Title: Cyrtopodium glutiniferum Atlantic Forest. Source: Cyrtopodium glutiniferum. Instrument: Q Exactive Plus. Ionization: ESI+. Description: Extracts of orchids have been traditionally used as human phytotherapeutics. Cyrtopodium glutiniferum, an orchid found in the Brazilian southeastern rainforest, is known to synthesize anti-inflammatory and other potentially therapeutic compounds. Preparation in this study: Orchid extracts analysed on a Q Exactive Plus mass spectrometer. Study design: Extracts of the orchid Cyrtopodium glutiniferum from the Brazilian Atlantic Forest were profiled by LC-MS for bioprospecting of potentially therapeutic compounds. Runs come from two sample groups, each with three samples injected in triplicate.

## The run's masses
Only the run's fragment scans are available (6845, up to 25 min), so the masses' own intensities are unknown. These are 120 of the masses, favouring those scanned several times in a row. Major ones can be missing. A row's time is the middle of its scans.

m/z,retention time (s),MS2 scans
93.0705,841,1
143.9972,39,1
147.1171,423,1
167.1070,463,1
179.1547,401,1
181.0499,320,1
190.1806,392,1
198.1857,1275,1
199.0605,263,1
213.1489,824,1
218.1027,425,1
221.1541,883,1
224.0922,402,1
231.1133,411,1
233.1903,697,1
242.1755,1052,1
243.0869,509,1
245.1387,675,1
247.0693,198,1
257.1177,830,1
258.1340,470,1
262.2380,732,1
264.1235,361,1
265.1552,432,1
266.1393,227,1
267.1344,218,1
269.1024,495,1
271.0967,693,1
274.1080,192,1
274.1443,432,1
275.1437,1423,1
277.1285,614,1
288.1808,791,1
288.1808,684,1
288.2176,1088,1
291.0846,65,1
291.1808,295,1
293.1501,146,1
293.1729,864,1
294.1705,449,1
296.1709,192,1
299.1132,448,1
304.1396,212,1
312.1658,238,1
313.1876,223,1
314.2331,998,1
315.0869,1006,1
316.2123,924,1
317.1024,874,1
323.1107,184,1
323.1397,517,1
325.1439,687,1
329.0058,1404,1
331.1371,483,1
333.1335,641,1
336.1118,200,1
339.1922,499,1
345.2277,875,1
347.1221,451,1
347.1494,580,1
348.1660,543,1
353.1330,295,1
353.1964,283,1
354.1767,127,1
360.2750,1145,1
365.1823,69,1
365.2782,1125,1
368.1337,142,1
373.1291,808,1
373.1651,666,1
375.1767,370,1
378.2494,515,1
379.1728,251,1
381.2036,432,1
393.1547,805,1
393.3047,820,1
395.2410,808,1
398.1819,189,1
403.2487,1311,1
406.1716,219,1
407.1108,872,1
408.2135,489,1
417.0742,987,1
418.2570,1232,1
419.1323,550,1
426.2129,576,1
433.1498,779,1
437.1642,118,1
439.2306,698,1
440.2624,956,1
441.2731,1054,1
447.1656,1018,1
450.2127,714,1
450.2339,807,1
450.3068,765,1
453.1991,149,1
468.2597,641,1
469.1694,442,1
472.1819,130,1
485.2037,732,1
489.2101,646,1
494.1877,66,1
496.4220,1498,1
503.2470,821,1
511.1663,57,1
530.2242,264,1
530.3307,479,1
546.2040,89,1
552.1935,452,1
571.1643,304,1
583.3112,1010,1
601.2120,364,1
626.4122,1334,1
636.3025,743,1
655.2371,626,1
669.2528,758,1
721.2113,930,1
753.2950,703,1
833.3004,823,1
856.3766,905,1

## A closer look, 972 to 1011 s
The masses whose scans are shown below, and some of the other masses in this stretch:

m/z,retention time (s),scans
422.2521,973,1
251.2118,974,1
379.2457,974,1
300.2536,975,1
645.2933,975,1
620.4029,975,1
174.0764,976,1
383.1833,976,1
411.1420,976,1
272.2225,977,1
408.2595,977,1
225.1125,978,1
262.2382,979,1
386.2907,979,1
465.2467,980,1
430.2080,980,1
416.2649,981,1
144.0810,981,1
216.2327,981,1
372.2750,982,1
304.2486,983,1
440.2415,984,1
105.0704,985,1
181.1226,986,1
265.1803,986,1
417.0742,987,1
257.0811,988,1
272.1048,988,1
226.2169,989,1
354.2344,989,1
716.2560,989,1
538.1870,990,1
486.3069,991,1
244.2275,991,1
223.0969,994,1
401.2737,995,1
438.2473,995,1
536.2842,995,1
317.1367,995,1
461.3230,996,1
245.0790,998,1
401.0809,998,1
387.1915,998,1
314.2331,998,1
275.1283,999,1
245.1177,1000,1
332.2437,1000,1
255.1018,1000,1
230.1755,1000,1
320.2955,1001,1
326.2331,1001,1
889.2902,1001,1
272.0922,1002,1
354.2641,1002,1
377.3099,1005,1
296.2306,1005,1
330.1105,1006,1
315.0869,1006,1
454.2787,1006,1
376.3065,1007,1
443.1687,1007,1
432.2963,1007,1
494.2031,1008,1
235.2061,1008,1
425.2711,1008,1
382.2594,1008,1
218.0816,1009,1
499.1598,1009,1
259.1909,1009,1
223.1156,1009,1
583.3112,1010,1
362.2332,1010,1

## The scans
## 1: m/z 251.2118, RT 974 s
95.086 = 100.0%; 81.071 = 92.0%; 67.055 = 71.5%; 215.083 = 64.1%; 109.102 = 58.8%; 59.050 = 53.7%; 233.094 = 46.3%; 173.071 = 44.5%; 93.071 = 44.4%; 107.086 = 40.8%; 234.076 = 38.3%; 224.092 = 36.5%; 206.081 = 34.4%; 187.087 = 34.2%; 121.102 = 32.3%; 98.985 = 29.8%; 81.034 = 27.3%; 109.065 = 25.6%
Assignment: Small ions: 121.102 C9H13+, 109.102 C8H13+, 109.065 C7H9O+, 107.086 C8H11+, 95.086 C7H11+, 93.071 C7H9+, 81.071 C6H9+, 81.034 C5H5O+. No formula scored well. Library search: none.

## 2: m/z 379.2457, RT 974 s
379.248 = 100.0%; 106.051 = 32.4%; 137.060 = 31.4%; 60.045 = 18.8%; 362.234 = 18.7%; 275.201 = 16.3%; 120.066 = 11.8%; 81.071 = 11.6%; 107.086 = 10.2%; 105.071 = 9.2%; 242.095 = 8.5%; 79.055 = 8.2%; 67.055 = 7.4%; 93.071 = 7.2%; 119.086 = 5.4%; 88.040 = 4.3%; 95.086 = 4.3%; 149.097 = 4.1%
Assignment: Small ions: 149.097 C10H13O+, 120.066 C4H10NO3+, 119.086 C9H11+, 107.086 C8H11+, 106.051 C3H8NO3+, 105.071 C8H9+, 95.086 C7H11+, 93.071 C7H9+, 88.040 C3H6NO2+, 81.071 C6H9+, 79.055 C6H7+. No formula scored well. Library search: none.

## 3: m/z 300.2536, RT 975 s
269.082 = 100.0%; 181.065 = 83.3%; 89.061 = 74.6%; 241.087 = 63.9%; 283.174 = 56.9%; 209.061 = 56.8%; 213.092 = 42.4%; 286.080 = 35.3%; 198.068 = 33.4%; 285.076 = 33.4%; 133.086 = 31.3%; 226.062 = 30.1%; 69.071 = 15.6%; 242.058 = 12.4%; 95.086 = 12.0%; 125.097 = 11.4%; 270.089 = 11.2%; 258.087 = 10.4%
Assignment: Best ion formula, uncertain: C17H34NO3+. This spectrum alone may not be enough to confirm it. Much of the strong signal is not assigned to this ion.

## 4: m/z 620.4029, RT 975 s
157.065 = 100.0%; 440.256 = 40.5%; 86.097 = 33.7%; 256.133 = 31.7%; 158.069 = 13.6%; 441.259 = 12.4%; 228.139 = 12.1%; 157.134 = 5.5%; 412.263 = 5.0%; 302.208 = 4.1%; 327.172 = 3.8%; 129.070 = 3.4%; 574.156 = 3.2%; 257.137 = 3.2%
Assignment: Small ions: 157.134 C8H17N2O+, 86.097 C5H12N+. No formula scored well. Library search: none.

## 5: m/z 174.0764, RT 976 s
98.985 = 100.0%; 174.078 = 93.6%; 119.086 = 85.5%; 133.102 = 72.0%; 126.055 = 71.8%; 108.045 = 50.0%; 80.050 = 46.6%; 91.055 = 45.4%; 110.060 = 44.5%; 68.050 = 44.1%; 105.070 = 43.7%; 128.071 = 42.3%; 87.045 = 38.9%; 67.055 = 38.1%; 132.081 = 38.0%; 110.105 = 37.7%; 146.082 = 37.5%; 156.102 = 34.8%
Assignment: Best ion formula, uncertain: C7H12NO4+.

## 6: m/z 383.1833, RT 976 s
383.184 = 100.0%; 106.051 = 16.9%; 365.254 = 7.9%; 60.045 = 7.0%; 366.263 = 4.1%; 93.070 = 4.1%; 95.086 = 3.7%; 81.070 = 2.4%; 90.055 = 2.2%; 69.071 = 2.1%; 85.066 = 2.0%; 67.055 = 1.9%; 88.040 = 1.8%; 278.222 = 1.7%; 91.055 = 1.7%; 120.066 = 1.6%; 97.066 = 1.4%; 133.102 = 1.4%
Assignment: Small ions: 133.102 C10H13+, 120.066 C4H10NO3+, 106.051 C3H8NO3+, 97.066 C6H9O+, 95.086 C7H11+, 93.070 C7H9+, 91.055 C7H7+, 90.055 C3H8NO2+, 88.040 C3H6NO2+, 85.066 C5H9O+, 81.070 C6H9+, 69.071 C5H9+, 67.055 C5H7+. No formula scored well. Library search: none.

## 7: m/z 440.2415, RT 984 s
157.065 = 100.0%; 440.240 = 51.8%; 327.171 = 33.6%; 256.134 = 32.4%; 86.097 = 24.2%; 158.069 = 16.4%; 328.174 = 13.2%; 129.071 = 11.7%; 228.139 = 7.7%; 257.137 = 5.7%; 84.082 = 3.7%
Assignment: Small ions: 157.065 C11H9O+, 129.071 C10H9+, 86.097 C5H12N+. No formula scored well. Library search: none.

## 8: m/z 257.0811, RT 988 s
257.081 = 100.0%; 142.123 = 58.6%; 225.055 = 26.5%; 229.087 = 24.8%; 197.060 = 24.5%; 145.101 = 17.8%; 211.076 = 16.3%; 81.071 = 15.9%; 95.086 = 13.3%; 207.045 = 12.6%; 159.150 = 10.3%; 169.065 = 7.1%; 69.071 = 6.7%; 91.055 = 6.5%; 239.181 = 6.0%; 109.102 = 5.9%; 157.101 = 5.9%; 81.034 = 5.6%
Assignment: Best ion formula, uncertain: C15H13O4+.

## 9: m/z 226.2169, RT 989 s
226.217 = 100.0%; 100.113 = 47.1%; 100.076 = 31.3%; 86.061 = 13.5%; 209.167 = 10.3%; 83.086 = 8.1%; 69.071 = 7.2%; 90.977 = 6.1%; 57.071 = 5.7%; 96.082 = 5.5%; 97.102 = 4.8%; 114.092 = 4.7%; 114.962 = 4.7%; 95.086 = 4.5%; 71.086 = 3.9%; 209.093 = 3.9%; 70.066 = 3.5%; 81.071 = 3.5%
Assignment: C14H28NO+; most likely C14H27NO as [M+H]+. No structure assigned.
Peaks: 57.071 = C4H9+; 69.071 = C5H9+; 70.066 = C4H8N+; 71.086 = C5H11+; 81.071 = C6H9+; 83.086 = C6H11+; 86.061 = C4H8NO+; 95.086 = C7H11+; 96.082 = C6H10N+; 97.102 = C7H13+; 100.076 = C5H10NO+; 100.113 = C6H14N+; 114.092 = C6H12NO+; 226.217 = C14H28NO+ (precursor)

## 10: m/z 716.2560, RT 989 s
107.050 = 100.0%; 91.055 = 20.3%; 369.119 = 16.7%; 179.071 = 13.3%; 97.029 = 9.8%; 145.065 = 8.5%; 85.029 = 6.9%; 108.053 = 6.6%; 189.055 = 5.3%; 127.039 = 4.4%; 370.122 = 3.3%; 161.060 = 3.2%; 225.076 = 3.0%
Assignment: Best ion formula, uncertain: C35H42NO15+.
Peaks: 85.029 = C4H5O2+; 91.055 = C7H7+; 97.029 = C5H5O2+; 107.050 = C7H7O+; 127.039 = C6H7O3+; 145.065 = C10H9O+; 179.071 = C10H11O3+; 189.055 = C11H9O3+; 369.119 = C17H21O9+

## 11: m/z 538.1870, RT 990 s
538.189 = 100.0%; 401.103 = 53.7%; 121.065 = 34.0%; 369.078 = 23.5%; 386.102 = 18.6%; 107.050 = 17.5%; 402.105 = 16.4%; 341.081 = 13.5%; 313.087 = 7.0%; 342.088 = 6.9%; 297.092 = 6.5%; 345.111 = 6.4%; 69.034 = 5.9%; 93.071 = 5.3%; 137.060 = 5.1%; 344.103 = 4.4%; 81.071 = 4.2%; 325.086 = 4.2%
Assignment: Small ions: 121.065 C8H9O+, 107.050 C7H7O+, 93.071 C7H9+, 69.034 C4H5O+. No formula scored well. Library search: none.

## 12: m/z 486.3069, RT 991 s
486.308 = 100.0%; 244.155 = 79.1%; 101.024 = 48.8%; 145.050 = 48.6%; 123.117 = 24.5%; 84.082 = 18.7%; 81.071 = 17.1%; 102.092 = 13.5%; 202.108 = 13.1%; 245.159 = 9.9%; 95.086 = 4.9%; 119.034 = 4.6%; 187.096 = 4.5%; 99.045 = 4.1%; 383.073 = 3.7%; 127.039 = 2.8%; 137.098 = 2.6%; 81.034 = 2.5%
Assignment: Best ion formula, uncertain: C25H44NO8+.
Peaks: 81.071 = C6H9+; 84.082 = C5H10N+; 95.086 = C7H11+; 99.045 = C5H7O2+; 101.024 = C4H5O3+; 102.092 = C5H12NO+; 119.034 = C4H7O4+; 123.117 = C9H15+; 145.050 = C6H9O4+; 202.108 = C9H16NO4+; 244.155 = C12H22NO4+; 486.308 = C25H44NO8+ (precursor)
Ranked candidates for C25H43NO8 [M+H]+: CC(C)OC(=O)CCC(=O)OCCN1C(C)(C)CC(OC(=O)CCC(=O)OC(C)C)CC1(C)C (in silico), p=0.11; none of these, p=0.89

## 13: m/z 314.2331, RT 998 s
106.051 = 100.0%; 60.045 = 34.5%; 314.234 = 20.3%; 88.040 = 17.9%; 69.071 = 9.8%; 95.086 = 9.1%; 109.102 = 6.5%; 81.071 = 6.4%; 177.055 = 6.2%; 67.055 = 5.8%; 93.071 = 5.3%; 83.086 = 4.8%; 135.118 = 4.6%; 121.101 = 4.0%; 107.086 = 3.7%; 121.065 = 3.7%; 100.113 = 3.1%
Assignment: Composition C17H32NO4+; not identified further. Likely class: Carboxylic acids and derivatives.
Peaks: 60.045 = C2H6NO+; 67.055 = C5H7+; 69.071 = C5H9+; 81.071 = C6H9+; 83.086 = C6H11+; 88.040 = C3H6NO2+; 93.071 = C7H9+; 95.086 = C7H11+; 106.051 = C3H8NO3+; 109.102 = C8H13+; 135.118 = C10H15+; 314.234 = C17H32NO4+ (precursor)

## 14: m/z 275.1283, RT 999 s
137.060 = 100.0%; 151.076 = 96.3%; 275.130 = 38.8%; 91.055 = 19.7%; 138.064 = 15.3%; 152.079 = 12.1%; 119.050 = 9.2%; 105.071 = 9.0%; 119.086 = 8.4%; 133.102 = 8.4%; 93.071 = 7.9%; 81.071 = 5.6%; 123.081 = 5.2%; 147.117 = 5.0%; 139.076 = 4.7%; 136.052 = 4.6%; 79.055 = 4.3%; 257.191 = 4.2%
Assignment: [M+H]+ of C16H18O4; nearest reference Oc1cc(CCc2ccc(O)c(OC)c2)cc(OC)c1, or a close isomer. Class: Phenylpropanoids and polyketides / Stilbenes.
Peaks: 79.055 = C6H7+; 91.055 = C7H7+; 93.071 = C7H9+; 119.050 = C8H7O+; 123.081 = C8H11O+; 137.060 = C8H9O2+; 139.076 = C8H11O2+; 151.076 = C9H11O2+; 275.130 = C16H19O4+ (precursor)

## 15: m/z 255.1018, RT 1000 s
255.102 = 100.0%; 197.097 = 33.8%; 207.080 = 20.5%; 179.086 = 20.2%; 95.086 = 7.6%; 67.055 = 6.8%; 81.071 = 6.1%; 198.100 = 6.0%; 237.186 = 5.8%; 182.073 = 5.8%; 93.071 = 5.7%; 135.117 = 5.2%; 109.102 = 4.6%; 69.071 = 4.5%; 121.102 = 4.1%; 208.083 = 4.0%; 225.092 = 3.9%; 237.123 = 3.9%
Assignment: Composition C16H15O3+; not identified further.
Peaks: 67.055 = C5H7+; 69.071 = C5H9+; 81.071 = C6H9+; 93.071 = C7H9+; 179.086 = C14H11+ loss of C2H4O3; 182.073 = C13H10O+•; 197.097 = C14H13O+ loss of C2H2O2; 225.092 = C15H13O2+ loss of CH2O; 255.102 = C16H15O3+ (precursor)

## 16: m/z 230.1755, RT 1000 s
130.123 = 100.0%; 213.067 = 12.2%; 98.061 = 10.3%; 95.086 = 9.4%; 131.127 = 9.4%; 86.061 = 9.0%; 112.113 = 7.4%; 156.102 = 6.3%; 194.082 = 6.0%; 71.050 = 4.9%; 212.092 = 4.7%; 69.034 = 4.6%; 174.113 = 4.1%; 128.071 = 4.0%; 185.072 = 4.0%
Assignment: Tentative: Icaridin (C12H23NO3, [M+H]+), C(=O)(OC(C)CC)N1CCCCC1CCO, or a close isomer. (Piperidines).
Peaks: 71.050 = C4H7O+; 95.086 = C7H11+; 112.113 = C7H14N+; 128.071 = C6H10NO2+; 130.123 = C7H16NO+; 156.102 = C8H14NO2+ loss of C4H10O; 174.113 = C8H16NO3+ loss of C4H8

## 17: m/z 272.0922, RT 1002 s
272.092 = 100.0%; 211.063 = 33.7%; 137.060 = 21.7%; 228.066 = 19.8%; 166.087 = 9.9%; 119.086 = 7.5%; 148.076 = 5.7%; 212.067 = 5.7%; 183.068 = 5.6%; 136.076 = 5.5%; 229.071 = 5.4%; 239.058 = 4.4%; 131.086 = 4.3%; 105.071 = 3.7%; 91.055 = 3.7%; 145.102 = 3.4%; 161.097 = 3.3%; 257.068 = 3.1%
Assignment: C15H14NO4+; most likely C15H13NO4 as [M+H]+. No structure assigned.
Peaks: 91.055 = C7H7+; 105.071 = C8H9+; 119.086 = C9H11+; 131.086 = C10H11+; 136.076 = C8H10NO+; 137.060 = C8H9O2+; 148.076 = C9H10NO+; 183.068 = C12H9NO+•; 211.063 = C13H9NO2+•; 228.066 = C13H10NO3+ loss of C2H4O; 239.058 = C14H9NO3+•; 272.092 = C15H14NO4+ (precursor)

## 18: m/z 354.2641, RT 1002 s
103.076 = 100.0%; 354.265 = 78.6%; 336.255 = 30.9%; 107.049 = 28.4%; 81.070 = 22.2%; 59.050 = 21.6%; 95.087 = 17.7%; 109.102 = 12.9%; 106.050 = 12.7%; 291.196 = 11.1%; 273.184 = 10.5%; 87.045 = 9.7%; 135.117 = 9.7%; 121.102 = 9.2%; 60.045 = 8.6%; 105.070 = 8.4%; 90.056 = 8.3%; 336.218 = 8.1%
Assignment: C20H36NO4+; most likely C20H35NO4 as [M+H]+. No structure assigned.
Peaks: 59.050 = C3H7O+; 60.045 = C2H6NO+; 81.070 = C6H9+; 87.045 = C4H7O2+; 90.056 = C3H8NO2+; 95.087 = C7H11+; 103.076 = C5H11O2+; 105.070 = C8H9+; 106.050 = C3H8NO3+; 107.049 = C7H7O+; 109.102 = C8H13+; 121.102 = C9H13+; 135.117 = C10H15+; 336.255 = C20H34NO3+ loss of H2O; 354.265 = C20H36NO4+ (precursor)

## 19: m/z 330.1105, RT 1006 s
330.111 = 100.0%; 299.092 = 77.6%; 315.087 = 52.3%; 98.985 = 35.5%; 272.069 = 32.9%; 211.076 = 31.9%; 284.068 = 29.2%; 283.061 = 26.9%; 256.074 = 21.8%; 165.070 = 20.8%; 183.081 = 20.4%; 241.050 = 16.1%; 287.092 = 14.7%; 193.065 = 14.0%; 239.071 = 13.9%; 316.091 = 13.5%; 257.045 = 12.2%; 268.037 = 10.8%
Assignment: No formula scored well. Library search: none.

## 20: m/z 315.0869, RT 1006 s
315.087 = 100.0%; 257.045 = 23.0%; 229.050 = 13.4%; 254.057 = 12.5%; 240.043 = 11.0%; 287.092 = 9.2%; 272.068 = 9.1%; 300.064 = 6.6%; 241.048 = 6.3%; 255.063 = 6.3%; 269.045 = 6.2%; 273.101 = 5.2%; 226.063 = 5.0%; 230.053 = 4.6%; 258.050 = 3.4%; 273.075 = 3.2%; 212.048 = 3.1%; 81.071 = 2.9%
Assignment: C17H15O6+; most likely C17H14O6 as [M+H]+. No structure assigned.

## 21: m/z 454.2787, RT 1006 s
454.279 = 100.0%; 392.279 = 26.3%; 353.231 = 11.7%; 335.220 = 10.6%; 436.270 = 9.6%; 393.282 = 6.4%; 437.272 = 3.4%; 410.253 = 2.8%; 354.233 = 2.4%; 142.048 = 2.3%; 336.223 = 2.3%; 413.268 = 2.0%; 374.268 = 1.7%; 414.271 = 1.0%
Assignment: C22H41NNaO7+; most likely C22H41NO7 as [M+Na]+. No structure assigned.
Peaks: 142.048 = C4H9NNaO3+; 353.231 = C18H34NaO5+; 374.268 = C21H37NNaO3+ loss of CH4O4; 392.279 = C21H39NNaO4+ loss of CH2O3; 410.253 = C20H37NNaO6+ loss of C2H4O; 436.270 = C22H39NNaO6+ loss of H2O; 454.279 = C22H41NNaO7+ (precursor)

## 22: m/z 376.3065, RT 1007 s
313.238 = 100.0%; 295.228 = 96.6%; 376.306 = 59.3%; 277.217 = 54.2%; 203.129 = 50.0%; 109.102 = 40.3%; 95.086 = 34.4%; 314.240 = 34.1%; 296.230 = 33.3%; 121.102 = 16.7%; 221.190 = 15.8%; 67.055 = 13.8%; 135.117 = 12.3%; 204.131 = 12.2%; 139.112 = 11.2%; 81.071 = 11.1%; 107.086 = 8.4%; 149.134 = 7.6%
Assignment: C20H42NO5+; most likely C20H38O5 as [M+NH4]+. No structure assigned.
Peaks: 67.055 = C5H7+; 81.071 = C6H9+; 95.086 = C7H11+; 107.086 = C8H11+; 109.102 = C8H13+; 121.102 = C9H13+; 135.117 = C10H15+; 139.112 = C9H15O+; 149.134 = C11H17+; 203.129 = C10H19O4+; 295.228 = C18H31O3+; 313.238 = C18H33O4+; 376.306 = C20H42NO5+ (precursor)
Ranked candidates for C20H38O5 [M+NH4]+: 10-(10-hydroxydecoxy)-10-oxodecanoic acid, O=C(O)CCCCCCCCC(=O)OCCCCCCCCCCO, p=0.31; 14-(6-hydroxyhexoxy)-14-oxotetradecanoic acid, O=C(O)CCCCCCCCCCCCC(=O)OCCCCCCO, p=0.03; none of these, p=0.66

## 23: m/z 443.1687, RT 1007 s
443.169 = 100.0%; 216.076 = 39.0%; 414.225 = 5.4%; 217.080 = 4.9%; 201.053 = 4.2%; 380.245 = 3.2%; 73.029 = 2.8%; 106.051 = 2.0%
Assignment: Tentatively C=CCc1cc(OC)c(OC(CO)C(O)c2cc(OC)c(O)c(OC)c2)c(OC)c1 or a related isomer (C22H28O8, [M+Na]+).
Peaks: 73.029 = C3H5O2+; 201.053 = C10H10NaO3+; 216.076 = C11H13NaO3+•; 443.169 = C22H28NaO8+ (precursor)
Ranked candidates for C22H28O8 [M+Na]+: C=CCc1cc(OC)c(OC(CO)C(O)c2cc(OC)c(O)c(OC)c2)c(OC)c1, p=0.25; none of these, p=0.75

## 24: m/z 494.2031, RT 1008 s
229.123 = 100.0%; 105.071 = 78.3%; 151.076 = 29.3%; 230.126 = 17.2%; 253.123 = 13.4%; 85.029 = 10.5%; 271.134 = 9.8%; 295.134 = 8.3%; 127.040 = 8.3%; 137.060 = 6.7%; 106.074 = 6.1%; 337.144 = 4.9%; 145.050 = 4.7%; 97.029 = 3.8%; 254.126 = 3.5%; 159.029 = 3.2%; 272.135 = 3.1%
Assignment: C24H32NO10+; most likely C24H28O10 as [M+NH4]+. No structure assigned. Likely class: Stilbenes.
Peaks: 85.029 = C4H5O2+; 105.071 = C8H9+; 127.040 = C6H7O3+; 137.060 = C8H9O2+; 145.050 = C6H9O4+; 151.076 = C9H11O2+; 229.123 = C15H17O2+; 253.123 = C17H17O2+; 271.134 = C17H19O3+; 295.134 = C19H19O3+

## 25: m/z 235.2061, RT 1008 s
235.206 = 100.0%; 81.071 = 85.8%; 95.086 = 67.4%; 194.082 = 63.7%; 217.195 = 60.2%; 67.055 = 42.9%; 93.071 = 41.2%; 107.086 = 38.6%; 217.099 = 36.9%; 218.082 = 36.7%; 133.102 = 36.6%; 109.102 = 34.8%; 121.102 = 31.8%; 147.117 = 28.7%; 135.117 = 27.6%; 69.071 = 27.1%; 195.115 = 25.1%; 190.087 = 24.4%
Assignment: C16H27O+; most likely C16H26O as [M+H]+. No structure assigned.
Peaks: 67.055 = C5H7+; 69.071 = C5H9+; 81.071 = C6H9+; 93.071 = C7H9+; 95.086 = C7H11+; 107.086 = C8H11+; 109.102 = C8H13+; 121.102 = C9H13+; 133.102 = C10H13+; 135.117 = C10H15+; 147.117 = C11H15+ loss of C5H12O; 217.195 = C16H25+ loss of H2O; 235.206 = C16H27O+ (precursor)

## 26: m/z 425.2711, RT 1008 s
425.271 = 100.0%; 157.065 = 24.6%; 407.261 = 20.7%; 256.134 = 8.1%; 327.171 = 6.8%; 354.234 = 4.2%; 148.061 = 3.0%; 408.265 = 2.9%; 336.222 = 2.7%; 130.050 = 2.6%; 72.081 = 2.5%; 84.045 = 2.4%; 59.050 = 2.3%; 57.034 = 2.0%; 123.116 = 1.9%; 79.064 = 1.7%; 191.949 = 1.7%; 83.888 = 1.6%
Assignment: Best ion formula, uncertain: C21H39NNaO6+. What was isolated is the M+1 isotope of that ion.

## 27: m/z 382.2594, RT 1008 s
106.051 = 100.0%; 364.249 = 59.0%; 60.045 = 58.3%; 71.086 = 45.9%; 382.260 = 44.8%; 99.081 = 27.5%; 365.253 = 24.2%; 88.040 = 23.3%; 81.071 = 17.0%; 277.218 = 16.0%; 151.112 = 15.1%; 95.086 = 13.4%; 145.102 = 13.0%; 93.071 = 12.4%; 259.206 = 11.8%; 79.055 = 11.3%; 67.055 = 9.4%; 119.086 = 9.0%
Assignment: C21H36NO5+; most likely C21H35NO5 as [M+H]+. No structure assigned. Likely class: Carboxylic acids and derivatives.
Peaks: 60.045 = C2H6NO+; 67.055 = C5H7+; 71.086 = C5H11+; 79.055 = C6H7+; 81.071 = C6H9+; 88.040 = C3H6NO2+; 93.071 = C7H9+; 95.086 = C7H11+; 99.081 = C6H11O+; 106.051 = C3H8NO3+; 119.086 = C9H11+; 145.102 = C11H13+; 151.112 = C10H15O+; 277.218 = C18H29O2+; 364.249 = C21H34NO4+ loss of H2O; 382.260 = C21H36NO5+ (precursor)

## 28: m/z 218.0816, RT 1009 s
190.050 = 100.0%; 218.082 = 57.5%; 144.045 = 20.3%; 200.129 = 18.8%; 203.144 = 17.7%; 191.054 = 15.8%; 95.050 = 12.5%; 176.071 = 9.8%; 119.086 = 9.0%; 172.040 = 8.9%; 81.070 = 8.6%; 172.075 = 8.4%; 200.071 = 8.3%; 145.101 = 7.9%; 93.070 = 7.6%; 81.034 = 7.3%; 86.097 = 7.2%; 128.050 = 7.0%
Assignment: Composition C12H12NO3+; not identified further.
Peaks: 81.034 = C5H5O+; 81.070 = C6H9+; 93.070 = C7H9+; 95.050 = C6H7O+; 119.086 = C9H11+ loss of C3HNO3; 128.050 = C9H6N+ loss of C3H6O3; 144.045 = C9H6NO+ loss of C3H6O2; 172.040 = C10H6NO2+ loss of C2H6O; 176.071 = C10H10NO2+ loss of C2H2O; 190.050 = C10H8NO3+ loss of C2H4; 200.071 = C12H10NO2+ loss of H2O; 218.082 = C12H12NO3+ (precursor)

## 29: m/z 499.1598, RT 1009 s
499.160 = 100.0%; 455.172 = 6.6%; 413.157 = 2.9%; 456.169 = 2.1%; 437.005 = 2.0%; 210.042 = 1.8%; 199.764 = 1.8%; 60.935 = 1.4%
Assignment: Appears at about the same time as scan 24, and together they fit one molecule, C24H28O10, as [M+NH4]+ there and [M+Na]+ here. That would make the ion C24H28NaO10+.

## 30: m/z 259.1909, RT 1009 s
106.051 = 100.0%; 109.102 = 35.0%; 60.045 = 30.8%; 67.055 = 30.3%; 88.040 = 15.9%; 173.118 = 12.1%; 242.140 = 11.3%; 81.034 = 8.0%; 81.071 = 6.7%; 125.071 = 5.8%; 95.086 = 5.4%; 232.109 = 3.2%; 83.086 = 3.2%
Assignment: Best ion formula, uncertain: C14H27O4+. This ion alone may not settle the call. Much of the strong signal is not assigned to this ion.

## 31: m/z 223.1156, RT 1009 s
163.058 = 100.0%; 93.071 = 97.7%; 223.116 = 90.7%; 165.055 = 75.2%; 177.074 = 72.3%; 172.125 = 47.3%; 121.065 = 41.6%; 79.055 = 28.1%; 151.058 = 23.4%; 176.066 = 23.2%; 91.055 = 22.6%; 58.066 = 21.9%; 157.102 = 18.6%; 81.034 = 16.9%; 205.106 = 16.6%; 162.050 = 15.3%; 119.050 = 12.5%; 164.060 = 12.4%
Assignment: C13H19OS+; most likely C13H18OS as [M+H]+. No structure assigned.
Peaks: 79.055 = C6H7+; 81.034 = C5H5O+; 91.055 = C7H7+; 93.071 = C7H9+; 119.050 = C8H7O+; 121.065 = C8H9O+; 151.058 = C9H11S+ loss of C4H8O; 157.102 = C12H13+; 162.050 = C10H10S+•; 163.058 = C10H11S+ loss of C3H8O; 172.125 = C13H16+•; 176.066 = C11H12S+•; 177.074 = C11H13S+ loss of C2H6O; 205.106 = C13H17S+ loss of H2O; 223.116 = C13H19OS+ (precursor)

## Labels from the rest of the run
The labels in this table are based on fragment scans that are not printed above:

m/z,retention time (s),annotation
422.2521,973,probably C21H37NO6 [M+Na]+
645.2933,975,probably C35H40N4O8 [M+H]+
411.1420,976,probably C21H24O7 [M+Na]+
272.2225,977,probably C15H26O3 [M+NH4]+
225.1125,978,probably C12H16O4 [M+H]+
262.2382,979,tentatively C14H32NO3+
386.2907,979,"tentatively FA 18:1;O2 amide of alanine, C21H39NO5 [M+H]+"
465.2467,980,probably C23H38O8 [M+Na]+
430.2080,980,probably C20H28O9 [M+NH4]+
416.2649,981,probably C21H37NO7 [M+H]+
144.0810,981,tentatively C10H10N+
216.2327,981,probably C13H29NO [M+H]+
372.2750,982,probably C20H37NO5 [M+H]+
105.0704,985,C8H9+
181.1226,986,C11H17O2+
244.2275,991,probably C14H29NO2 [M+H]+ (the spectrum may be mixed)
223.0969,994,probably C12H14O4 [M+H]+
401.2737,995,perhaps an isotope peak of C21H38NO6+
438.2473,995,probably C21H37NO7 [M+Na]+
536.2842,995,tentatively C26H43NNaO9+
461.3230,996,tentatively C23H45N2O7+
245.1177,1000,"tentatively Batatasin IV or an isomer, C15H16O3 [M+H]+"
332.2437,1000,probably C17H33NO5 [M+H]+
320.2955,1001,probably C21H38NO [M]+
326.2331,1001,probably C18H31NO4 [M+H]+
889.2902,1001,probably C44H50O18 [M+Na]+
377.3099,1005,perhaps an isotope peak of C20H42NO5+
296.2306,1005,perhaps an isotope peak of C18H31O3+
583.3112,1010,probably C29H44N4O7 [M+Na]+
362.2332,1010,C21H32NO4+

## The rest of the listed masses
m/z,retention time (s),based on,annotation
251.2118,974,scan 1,no label
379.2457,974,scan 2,no label
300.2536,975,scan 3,tentatively C17H34NO3+ (the spectrum may be mixed)
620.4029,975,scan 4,no label
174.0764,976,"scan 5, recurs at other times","tentatively C7H12NO4+ (perhaps background, or a peak's tail)"
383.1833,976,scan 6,no label
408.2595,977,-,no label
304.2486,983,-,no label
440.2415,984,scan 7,no label
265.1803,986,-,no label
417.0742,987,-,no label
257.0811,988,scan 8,tentatively C15H13O4+
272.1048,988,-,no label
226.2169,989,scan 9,probably C14H27NO [M+H]+
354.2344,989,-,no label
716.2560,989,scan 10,tentatively C35H42NO15+
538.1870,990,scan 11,no label
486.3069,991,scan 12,tentatively C25H44NO8+
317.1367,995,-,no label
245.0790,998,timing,probably [M+Na]+ of the molecule that gives 223.0969 (C12H14O4)
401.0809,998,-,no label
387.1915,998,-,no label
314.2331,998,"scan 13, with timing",probably [M+H-H2O]+ of the molecule that gives 332.2437 (C17H33NO5)
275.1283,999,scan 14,"tentatively COc1cc(O)cc(CCc2ccc(O)c(OC)c2)c1 or an isomer, C16H18O4 [M+H]+"
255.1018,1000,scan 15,C16H15O3+
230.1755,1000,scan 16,"tentatively Icaridin or an isomer, C12H23NO3 [M+H]+"
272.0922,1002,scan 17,probably C15H13NO4 [M+H]+
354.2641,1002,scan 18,probably C20H35NO4 [M+H]+
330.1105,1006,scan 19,no label
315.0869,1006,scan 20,probably C17H14O6 [M+H]+
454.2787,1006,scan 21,probably C22H41NO7 [M+Na]+
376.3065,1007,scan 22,probably C20H38O5 [M+NH4]+
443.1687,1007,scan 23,"tentatively C=CCc1cc(OC)c(OC(CO)C(O)c2cc(OC)c(O)c(OC)c2)c(OC)c1 or an isomer, C22H28O8 [M+Na]+"
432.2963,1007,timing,probably [M+H]+ of the molecule that gives 454.2787 (C22H41NO7)
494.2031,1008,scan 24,probably C24H28O10 [M+NH4]+
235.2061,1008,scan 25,probably C16H26O [M+H]+
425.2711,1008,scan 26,perhaps an isotope peak of C21H39NNaO6+
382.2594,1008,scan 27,probably C21H35NO5 [M+H]+
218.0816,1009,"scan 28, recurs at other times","C12H12NO3+ (perhaps background, or a peak's tail)"
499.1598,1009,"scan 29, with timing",probably [M+Na]+ of the molecule that gives 494.2031 (C24H28O10)
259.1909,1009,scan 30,tentatively C14H27O4+ (the spectrum may be mixed)
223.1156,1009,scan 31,probably C13H18OS [M+H]+

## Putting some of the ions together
- At 994 s, 2 masses probably come from one molecule, C12H14O4: 223.0969 [M+H]+ and 245.0790 [M+Na]+.
- At 1000 s, 2 masses probably come from one molecule, C17H33NO5: 332.2437 [M+H]+ and 314.2331 [M+H-H2O]+.
- At 1006 s, 2 masses probably come from one molecule, C22H41NO7: 454.2787 [M+Na]+ and 432.2963 [M+H]+.
- At 1008 s, 2 masses probably come from one molecule, C24H28O10: 494.2031 [M+NH4]+ and 499.1598 [M+Na]+.